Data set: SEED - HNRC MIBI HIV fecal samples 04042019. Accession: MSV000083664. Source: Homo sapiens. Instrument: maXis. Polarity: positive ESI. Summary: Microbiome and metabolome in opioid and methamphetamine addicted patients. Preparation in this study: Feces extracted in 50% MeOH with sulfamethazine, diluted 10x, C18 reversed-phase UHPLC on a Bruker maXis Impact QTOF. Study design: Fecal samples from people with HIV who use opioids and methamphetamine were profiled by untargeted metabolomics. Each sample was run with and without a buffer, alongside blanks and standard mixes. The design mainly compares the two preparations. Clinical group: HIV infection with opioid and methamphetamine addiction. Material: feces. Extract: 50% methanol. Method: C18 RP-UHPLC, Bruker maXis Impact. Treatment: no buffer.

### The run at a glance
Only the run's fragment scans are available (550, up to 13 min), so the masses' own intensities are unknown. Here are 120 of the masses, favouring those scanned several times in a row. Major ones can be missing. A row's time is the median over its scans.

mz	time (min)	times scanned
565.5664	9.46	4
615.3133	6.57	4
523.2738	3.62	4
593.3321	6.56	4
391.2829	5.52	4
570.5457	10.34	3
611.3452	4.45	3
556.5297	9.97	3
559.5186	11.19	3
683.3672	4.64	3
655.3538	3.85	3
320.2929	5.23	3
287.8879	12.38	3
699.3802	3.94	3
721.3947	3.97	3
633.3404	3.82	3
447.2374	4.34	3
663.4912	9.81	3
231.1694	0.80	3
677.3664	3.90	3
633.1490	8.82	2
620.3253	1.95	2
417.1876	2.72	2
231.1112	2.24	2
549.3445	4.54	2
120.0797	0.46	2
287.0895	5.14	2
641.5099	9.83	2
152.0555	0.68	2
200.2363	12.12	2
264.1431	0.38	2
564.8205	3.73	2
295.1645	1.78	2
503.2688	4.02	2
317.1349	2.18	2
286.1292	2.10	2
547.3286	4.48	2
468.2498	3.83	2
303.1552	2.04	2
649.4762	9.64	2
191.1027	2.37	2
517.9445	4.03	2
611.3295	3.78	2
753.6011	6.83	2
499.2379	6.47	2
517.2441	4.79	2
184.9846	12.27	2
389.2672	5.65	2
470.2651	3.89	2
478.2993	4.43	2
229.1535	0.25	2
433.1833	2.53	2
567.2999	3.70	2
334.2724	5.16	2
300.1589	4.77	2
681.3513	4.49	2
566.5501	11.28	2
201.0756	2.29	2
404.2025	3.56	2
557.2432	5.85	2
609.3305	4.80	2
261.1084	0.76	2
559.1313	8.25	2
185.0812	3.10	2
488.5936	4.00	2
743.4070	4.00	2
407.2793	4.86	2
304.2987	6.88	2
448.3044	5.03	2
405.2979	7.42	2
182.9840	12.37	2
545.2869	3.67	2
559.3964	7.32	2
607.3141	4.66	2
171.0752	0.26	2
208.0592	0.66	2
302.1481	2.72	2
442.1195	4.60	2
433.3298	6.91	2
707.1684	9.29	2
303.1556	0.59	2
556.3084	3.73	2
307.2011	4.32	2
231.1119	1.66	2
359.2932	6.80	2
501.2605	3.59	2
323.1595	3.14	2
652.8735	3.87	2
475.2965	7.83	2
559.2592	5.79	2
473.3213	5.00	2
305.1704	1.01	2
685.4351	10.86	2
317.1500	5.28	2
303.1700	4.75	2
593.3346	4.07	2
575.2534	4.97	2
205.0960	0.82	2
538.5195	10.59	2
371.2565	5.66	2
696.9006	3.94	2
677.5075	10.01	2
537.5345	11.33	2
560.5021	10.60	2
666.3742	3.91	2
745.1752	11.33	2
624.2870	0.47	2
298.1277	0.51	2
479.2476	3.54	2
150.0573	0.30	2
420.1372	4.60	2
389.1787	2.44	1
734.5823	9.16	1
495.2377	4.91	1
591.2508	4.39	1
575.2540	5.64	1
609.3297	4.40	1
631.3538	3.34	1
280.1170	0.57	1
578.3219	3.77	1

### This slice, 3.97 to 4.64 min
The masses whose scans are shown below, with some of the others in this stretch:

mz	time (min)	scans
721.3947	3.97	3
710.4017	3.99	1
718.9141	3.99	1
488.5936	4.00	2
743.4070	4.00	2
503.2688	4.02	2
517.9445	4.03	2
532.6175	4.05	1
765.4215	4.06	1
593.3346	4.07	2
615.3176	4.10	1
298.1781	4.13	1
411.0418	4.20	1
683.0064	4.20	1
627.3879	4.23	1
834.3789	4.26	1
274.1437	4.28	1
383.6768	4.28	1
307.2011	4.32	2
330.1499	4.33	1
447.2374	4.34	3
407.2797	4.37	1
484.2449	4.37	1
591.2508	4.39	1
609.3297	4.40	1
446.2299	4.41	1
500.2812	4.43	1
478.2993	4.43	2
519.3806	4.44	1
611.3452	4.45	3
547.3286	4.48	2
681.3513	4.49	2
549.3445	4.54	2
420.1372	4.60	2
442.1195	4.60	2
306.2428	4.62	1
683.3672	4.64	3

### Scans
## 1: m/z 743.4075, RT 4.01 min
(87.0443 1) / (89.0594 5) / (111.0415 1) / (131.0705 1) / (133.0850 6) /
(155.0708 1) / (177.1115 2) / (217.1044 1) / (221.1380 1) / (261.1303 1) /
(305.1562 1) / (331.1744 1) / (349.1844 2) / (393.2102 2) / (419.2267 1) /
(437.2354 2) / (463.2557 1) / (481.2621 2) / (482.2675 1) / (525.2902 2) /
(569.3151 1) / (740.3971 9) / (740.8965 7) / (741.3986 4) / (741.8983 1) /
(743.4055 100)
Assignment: By mass alone: 89.0594 C4H9O2+, 87.0443 C4H7O2+. Possible markers: 89.0594 (polyethylene glycol unit). No formula scored well. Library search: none.

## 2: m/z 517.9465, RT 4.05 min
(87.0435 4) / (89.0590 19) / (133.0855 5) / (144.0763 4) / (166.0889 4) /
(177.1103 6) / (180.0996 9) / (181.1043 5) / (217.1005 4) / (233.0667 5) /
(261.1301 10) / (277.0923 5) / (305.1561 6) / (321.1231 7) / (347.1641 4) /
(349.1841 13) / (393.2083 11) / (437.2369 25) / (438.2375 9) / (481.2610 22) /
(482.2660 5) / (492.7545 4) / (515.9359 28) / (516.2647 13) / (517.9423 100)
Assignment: By mass alone: 89.0590 C4H9O2+, 87.0435 C4H7O2+. Possible markers: 89.0590 (polyethylene glycol unit). No formula scored well. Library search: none.

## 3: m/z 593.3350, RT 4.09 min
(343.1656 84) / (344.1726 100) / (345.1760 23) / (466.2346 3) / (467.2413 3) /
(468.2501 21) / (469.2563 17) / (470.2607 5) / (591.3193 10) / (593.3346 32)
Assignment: Likely formula C33H44N4O6 ([M+H]+, ion C33H45N4O6+). Estimated probability 0.82. Likely class: Tetrapyrroles and derivatives. This scan alone may not settle the call.
Candidates for C33H44N4O6 [M+H]+, with the chance of each: CCC1=C(C)C(=O)NC1CC1=NC(=Cc2[nH]c(CC3NC(=O)C(CC)C3C)c(C)c2CCC(=O)O)C(CCC(=O)O)=C1C (in silico): 10%; CCC=C(C)C(Cc1[nH]c(C=C2N=C(CC3NC(=O)C(C)=C3CC)C(C)=C2CCC(=O)O)c(CCC(=O)O)c1C)NC=O: 3%; none of these: 87%
Peaks: m/z 344.1726 C22H22N3O+; m/z 469.2563 C28H37O6+; m/z 593.3346 C33H45N4O6+ precursor

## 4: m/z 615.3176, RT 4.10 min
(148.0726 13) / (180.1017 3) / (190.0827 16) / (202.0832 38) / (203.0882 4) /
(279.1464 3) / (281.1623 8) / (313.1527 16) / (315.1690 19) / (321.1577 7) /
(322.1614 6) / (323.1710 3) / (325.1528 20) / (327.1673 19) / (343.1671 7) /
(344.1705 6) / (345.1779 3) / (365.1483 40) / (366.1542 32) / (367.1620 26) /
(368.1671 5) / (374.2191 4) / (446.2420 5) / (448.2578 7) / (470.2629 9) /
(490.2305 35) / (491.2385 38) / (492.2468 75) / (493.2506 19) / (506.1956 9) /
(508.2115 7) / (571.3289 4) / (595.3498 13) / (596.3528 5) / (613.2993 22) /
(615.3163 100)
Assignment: Comes out with scan 3, and the two masses fit one molecule, C33H44N4O6, as [M+H]+ there and [M+Na]+ here. Tentatively Urobilinogen, CCC1=C(C)C(Cc2[nH]c(Cc3[nH]c(CC4NC(=O)C(C)=C4CC)c(C)c3CCC(=O)O)c(CCC(=O)O)c2C)NC1=O (C33H44N4O6, [M+Na]+). Estimated probability 0.60. Likely class: Tetrapyrroles and derivatives.
Candidates for C33H44N4O6 [M+Na]+, with the chance of each: Urobilinogen, CCC1=C(C)C(Cc2[nH]c(Cc3[nH]c(CC4NC(=O)C(C)=C4CC)c(C)c3CCC(=O)O)c(CCC(=O)O)c2C)NC1=O: 60%; CCC1=C(C)C(Cc2[nH]c(Cc3[nH]c(CC4NC(=O)C(CC)=C4C)c(C)c3CCC(=O)O)c(CCC(=O)O)c2C)NC1=O: 5%; none of these: 35%
Peaks: m/z 148.0726 C7H11NNaO+; m/z 180.1017 C10H14NO2+; m/z 366.1542 C22H21N3NaO+; m/z 615.3163 C33H44N4NaO6+ precursor

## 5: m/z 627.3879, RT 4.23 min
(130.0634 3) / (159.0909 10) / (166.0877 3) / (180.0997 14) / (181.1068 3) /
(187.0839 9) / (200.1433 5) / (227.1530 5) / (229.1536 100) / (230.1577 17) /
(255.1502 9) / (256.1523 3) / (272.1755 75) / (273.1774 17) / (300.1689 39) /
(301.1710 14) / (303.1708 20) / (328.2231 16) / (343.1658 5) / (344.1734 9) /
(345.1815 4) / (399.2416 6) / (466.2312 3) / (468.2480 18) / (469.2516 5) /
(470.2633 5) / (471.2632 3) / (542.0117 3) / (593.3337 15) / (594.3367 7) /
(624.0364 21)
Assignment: Likely formula C33H50N6O6 ([M+H]+, ion C33H51N6O6+). Estimated probability 0.95. Likely class: Polypeptides.
Peaks: m/z 159.0909 C10H11N2+; m/z 180.0997 C10H14NO2+; m/z 200.1433 C14H18N+; m/z 227.1530 C15H19N2+; m/z 229.1536 C11H21N2O3+; m/z 272.1755 C16H22N3O+; m/z 300.1689 C17H22N3O2+; m/z 344.1734 C22H22N3O+

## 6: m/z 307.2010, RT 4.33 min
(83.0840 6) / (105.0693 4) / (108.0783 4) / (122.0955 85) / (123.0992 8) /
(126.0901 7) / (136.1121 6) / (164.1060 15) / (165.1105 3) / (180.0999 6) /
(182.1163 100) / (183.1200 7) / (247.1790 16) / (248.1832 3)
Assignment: Tentative composition C17H27N2O3+. Estimated probability 0.51.
Peaks: m/z 83.0840 C6H11+; m/z 122.0955 C8H12N+; m/z 126.0901 C7H12NO+; m/z 136.1121 C9H14N+; m/z 164.1060 C10H14NO+; m/z 180.0999 C10H14NO2+; m/z 182.1163 C10H16NO2+; m/z 247.1790 C15H23N2O+

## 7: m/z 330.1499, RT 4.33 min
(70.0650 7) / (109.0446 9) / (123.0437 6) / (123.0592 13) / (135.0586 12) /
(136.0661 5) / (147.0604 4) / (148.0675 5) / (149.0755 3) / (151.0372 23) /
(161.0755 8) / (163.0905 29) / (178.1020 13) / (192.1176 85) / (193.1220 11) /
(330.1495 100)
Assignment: Paroxetine, Fc1ccc(C2CCNCC2COc2ccc3c(c2)OCO3)cc1; C19H20FNO3, [M+H]+. No standard was run. Estimated probability 1.00.
Candidates for C19H20FNO3 [M+H]+, with the chance of each: Paroxetine, Fc1ccc(C2CCNCC2COc2ccc3c(c2)OCO3)cc1: 100%; none of these: 0%
Peaks: m/z 70.0650 C4H8N+; m/z 109.0446 C7H6F+ fluorobenzyl; m/z 123.0592 C8H8F+; m/z 135.0586 C9H8F+; m/z 147.0604 C10H8F+; m/z 151.0372 C8H7O3+; m/z 161.0755 C11H10F+; m/z 163.0905 C11H12F+; m/z 178.1020 C11H13FN+; m/z 192.1176 C12H15FN+; m/z 330.1495 C19H21FNO3+ precursor

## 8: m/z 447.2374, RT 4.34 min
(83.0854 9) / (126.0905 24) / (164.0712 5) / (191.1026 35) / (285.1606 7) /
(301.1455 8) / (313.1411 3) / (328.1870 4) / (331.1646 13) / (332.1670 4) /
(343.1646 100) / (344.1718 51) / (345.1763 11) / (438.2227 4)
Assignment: [M+Na]+ of C23H36O7; a weak lead is pravastatin, CCC(C)C(=O)OC1CC(O)C=C2C=CC(C)C(CCC(O)CC(O)CC(=O)O)C21 or something close to it. This scan alone may not settle the call. Estimated probability 0.55.
Candidates for C23H36O7 [M+Na]+, with the chance of each: pravastatin, CCC(C)C(=O)OC1CC(O)C=C2C=CC(C)C(CCC(O)CC(O)CC(=O)O)C21: 22%; CCC(C)C(=O)OC1CC=CC2=CC(O)C(C)C(CCC(O)CC(O)CC(=O)O)C21: 9%; CCC(C)C(=O)OC1(O)CC(O)C=C2C=CC(C)C(CCCCC(O)CC(=O)O)C21: 6%; CC(C)CC(=O)OC1CC(O)C=C2C=CC(C)C(CCC(O)CC(O)CC(=O)O)C21: 4%; none of these: 59%
Peaks: m/z 83.0854 C6H11+; m/z 191.1026 C10H16NaO2+

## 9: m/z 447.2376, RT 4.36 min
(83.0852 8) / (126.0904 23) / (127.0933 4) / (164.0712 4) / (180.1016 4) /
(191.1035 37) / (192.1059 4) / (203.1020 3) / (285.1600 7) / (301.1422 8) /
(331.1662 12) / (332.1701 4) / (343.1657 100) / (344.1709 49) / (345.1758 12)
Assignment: [M+Na]+ of C23H36O7; a weak lead is pravastatin, CCC(C)C(=O)OC1CC(O)C=C2C=CC(C)C(CCC(O)CC(O)CC(=O)O)C21 or something close to it. This scan alone may not settle the call. Estimated probability 0.55.
Candidates for C23H36O7 [M+Na]+, with the chance of each: pravastatin, CCC(C)C(=O)OC1CC(O)C=C2C=CC(C)C(CCC(O)CC(O)CC(=O)O)C21: 22%; CCC(C)C(=O)OC1CC=CC2=CC(O)C(C)C(CCC(O)CC(O)CC(=O)O)C21: 9%; CCC(C)C(=O)OC1(O)CC(O)C=C2C=CC(C)C(CCCCC(O)CC(=O)O)C21: 6%; CC(C)CC(=O)OC1CC(O)C=C2C=CC(C)C(CCC(O)CC(O)CC(=O)O)C21: 4%; none of these: 59%
Peaks: m/z 83.0852 C6H11+

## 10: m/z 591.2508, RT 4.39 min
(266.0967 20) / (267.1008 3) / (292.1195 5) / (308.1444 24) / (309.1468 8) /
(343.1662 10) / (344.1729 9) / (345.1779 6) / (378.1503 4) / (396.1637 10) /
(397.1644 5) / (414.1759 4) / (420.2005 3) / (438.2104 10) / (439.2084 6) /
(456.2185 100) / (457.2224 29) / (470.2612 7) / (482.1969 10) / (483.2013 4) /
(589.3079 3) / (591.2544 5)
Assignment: Likely formula C33H35FN2O7 ([M+H]+, ion C33H36FN2O7+). Estimated probability 0.95. Likely class: Pyrroles.
Peaks: m/z 470.2612 C31H36NO3+

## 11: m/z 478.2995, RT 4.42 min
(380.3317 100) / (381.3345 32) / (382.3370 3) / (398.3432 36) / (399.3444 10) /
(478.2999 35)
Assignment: Tentative composition C27H44NO4S+. Estimated probability 0.63. Likely class: Steroids and steroid derivatives.
Peaks: m/z 380.3317 C27H42N+; m/z 478.2999 C27H44NO4S+ precursor

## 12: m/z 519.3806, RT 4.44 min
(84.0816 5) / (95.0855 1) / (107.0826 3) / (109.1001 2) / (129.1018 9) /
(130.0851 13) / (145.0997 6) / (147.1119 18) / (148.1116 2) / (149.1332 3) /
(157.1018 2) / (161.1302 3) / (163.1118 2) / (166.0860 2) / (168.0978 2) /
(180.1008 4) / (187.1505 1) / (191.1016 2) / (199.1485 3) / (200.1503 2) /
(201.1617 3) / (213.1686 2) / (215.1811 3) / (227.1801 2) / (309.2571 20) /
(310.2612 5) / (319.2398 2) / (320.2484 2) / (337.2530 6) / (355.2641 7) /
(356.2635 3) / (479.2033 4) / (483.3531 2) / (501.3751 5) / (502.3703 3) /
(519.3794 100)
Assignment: Likely formula C30H50N2O5 ([M+H]+, ion C30H51N2O5+). Estimated probability 0.91.
Candidates for C30H50N2O5 [M+H]+, with the chance of each: CC(CCC(=O)NC(CCCCN)C(=O)O)C1CCC2C3CCC4CC(O)CCC4(C)C3CC(=O)C12C (in silico): 8%; CC(CCC(=O)NC(CCCCN)C(=O)O)C12CCC3C4C(O)CC5CC(O)CCC5(C)C4CCC31C2: 7%; CC(=CCC(=O)NC(CCCCN)C(=O)O)C1CCC2C3C(O)CC4CC(O)CCC4(C)C3CCC12C (in silico): 3%; none of these: 82%
Peaks: m/z 84.0816 C5H10N+; m/z 95.0855 C7H11+; m/z 109.1001 C8H13+; m/z 129.1018 C6H13N2O+; m/z 130.0851 C6H12NO2+; m/z 145.0997 C11H13+; m/z 147.1119 C6H15N2O2+; m/z 148.1116 C10H14N+; m/z 161.1302 C12H17+; m/z 163.1118 C11H15O+; m/z 166.0860 C9H12NO2+; m/z 180.1008 C10H14NO2+; m/z 191.1016 C7H15N2O4+; m/z 199.1485 C15H19+; m/z 201.1617 C15H21+; m/z 309.2571 C23H33+; m/z 355.2641 C24H35O2+; m/z 483.3531 C30H47N2O3+; m/z 519.3794 C30H51N2O5+ precursor

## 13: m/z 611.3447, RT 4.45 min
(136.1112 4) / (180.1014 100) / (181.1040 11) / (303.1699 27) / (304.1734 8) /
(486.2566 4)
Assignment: Likely formula C33H46N4O7 ([M+H]+, ion C33H47N4O7+). Estimated probability 0.84.
Peaks: m/z 136.1112 C9H14N+; m/z 180.1014 C10H14NO2+

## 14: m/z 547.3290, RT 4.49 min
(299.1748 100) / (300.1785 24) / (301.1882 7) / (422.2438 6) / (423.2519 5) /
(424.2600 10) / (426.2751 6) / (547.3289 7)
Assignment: Likely formula C32H42N4O4 ([M+H]+, ion C32H43N4O4+). This scan alone may not settle the call. Estimated probability 0.75.
Peaks: m/z 301.1882 C18H25N2O2+; m/z 423.2519 C27H35O4+; m/z 547.3289 C32H43N4O4+ precursor

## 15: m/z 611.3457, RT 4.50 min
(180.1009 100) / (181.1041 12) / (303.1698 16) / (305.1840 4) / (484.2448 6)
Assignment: Likely formula C33H46N4O7 ([M+H]+, ion C33H47N4O7+). Estimated probability 0.85.
Peaks: m/z 180.1009 C10H14NO2+

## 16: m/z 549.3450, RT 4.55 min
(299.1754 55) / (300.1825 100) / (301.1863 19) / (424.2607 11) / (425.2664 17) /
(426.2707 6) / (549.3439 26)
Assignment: Likely formula C32H44N4O4 ([M+H]+, ion C32H45N4O4+). Estimated probability 0.88. Likely class: Tetrapyrroles and derivatives. This scan alone may not settle the call.
Peaks: m/z 424.2607 C30H34NO+; m/z 425.2664 C27H37O4+; m/z 549.3439 C32H45N4O4+ precursor

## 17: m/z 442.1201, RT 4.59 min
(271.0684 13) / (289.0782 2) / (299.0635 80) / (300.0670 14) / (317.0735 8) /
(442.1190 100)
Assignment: C20H19F2N3O5, seen as [M+Na]+. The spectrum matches Dolutegravir, CC1CCOC2Cn3cc(C(=O)NCc4ccc(F)cc4F)c(=O)c(O)c3C(=O)N12 (MSI level 2).

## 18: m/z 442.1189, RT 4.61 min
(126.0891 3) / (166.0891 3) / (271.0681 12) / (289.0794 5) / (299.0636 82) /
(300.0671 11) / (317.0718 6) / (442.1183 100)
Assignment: [M+Na]+ of C20H19F2N3O5, probably Dolutegravir, CC1CCOC2Cn3cc(C(=O)NCc4ccc(F)cc4F)c(=O)c(O)c3C(=O)N12. Estimated probability 0.86. Likely class: Pyridines and derivatives.
Candidates for C20H19F2N3O5 [M+Na]+, with the chance of each: Dolutegravir, CC1CCOC2Cn3cc(C(=O)NCc4ccc(F)cc4F)c(=O)c(O)c3C(=O)N12: 86%; none of these: 14%

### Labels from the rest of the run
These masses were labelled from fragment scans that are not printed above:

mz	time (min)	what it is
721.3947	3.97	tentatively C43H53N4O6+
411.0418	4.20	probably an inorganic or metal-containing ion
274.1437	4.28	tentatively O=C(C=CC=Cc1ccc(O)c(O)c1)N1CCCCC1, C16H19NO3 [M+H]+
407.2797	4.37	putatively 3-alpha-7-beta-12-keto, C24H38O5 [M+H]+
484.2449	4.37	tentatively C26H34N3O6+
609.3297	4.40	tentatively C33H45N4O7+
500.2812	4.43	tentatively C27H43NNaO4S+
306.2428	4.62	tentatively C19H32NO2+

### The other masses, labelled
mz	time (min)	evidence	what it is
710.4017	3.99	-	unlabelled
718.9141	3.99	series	probably a PEG-type polymer or detergent, in a series with steps of C2H4O
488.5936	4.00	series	probably a PEG-type polymer or detergent, in a series with steps of C2H4O
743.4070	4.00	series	probably a PEG-type polymer or detergent, in a series with steps of C2H4O
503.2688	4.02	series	probably a PEG-type polymer or detergent, in a series with steps of C2H4O
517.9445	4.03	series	probably a PEG-type polymer or detergent, in a series with steps of C2H4O
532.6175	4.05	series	probably a PEG-type polymer or detergent, in a series with steps of C2H4O
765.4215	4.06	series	probably a PEG-type polymer or detergent, in a series with steps of C2H4O
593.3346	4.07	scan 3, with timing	probably [M+H]+ of the molecule that gives 615.3176 (tentatively Urobilinogen)
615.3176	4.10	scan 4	tentatively Urobilinogen, C33H44N4O6 [M+Na]+
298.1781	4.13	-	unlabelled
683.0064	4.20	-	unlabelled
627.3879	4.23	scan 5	probably C33H50N6O6 [M+H]+
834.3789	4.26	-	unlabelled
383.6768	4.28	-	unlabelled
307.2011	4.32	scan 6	tentatively C17H27N2O3+
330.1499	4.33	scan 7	Paroxetine, C19H20FNO3 [M+H]+
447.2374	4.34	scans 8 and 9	tentatively pravastatin or an isomer, C23H36O7 [M+Na]+
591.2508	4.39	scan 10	probably C33H35FN2O7 [M+H]+
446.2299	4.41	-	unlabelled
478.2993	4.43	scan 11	tentatively C27H44NO4S+
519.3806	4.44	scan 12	probably C30H50N2O5 [M+H]+
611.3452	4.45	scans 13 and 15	probably C33H46N4O7 [M+H]+
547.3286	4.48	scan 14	probably C32H42N4O4 [M+H]+
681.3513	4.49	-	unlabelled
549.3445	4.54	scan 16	probably C32H44N4O4 [M+H]+
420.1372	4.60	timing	probably [M+H]+ of the molecule that gives 442.1195 (putatively Dolutegravir)
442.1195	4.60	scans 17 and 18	putatively Dolutegravir, C20H19F2N3O5 [M+Na]+
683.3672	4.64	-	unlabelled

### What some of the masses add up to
- At 4.10 min, 2 masses probably come from one molecule, tentatively Urobilinogen (C33H44N4O6): 615.3176 [M+Na]+ and 593.3346 [M+H]+.
- At 4.60 min, 2 masses probably come from one molecule, putatively Dolutegravir (C20H19F2N3O5): 442.1195 [M+Na]+ and 420.1372 [M+H]+.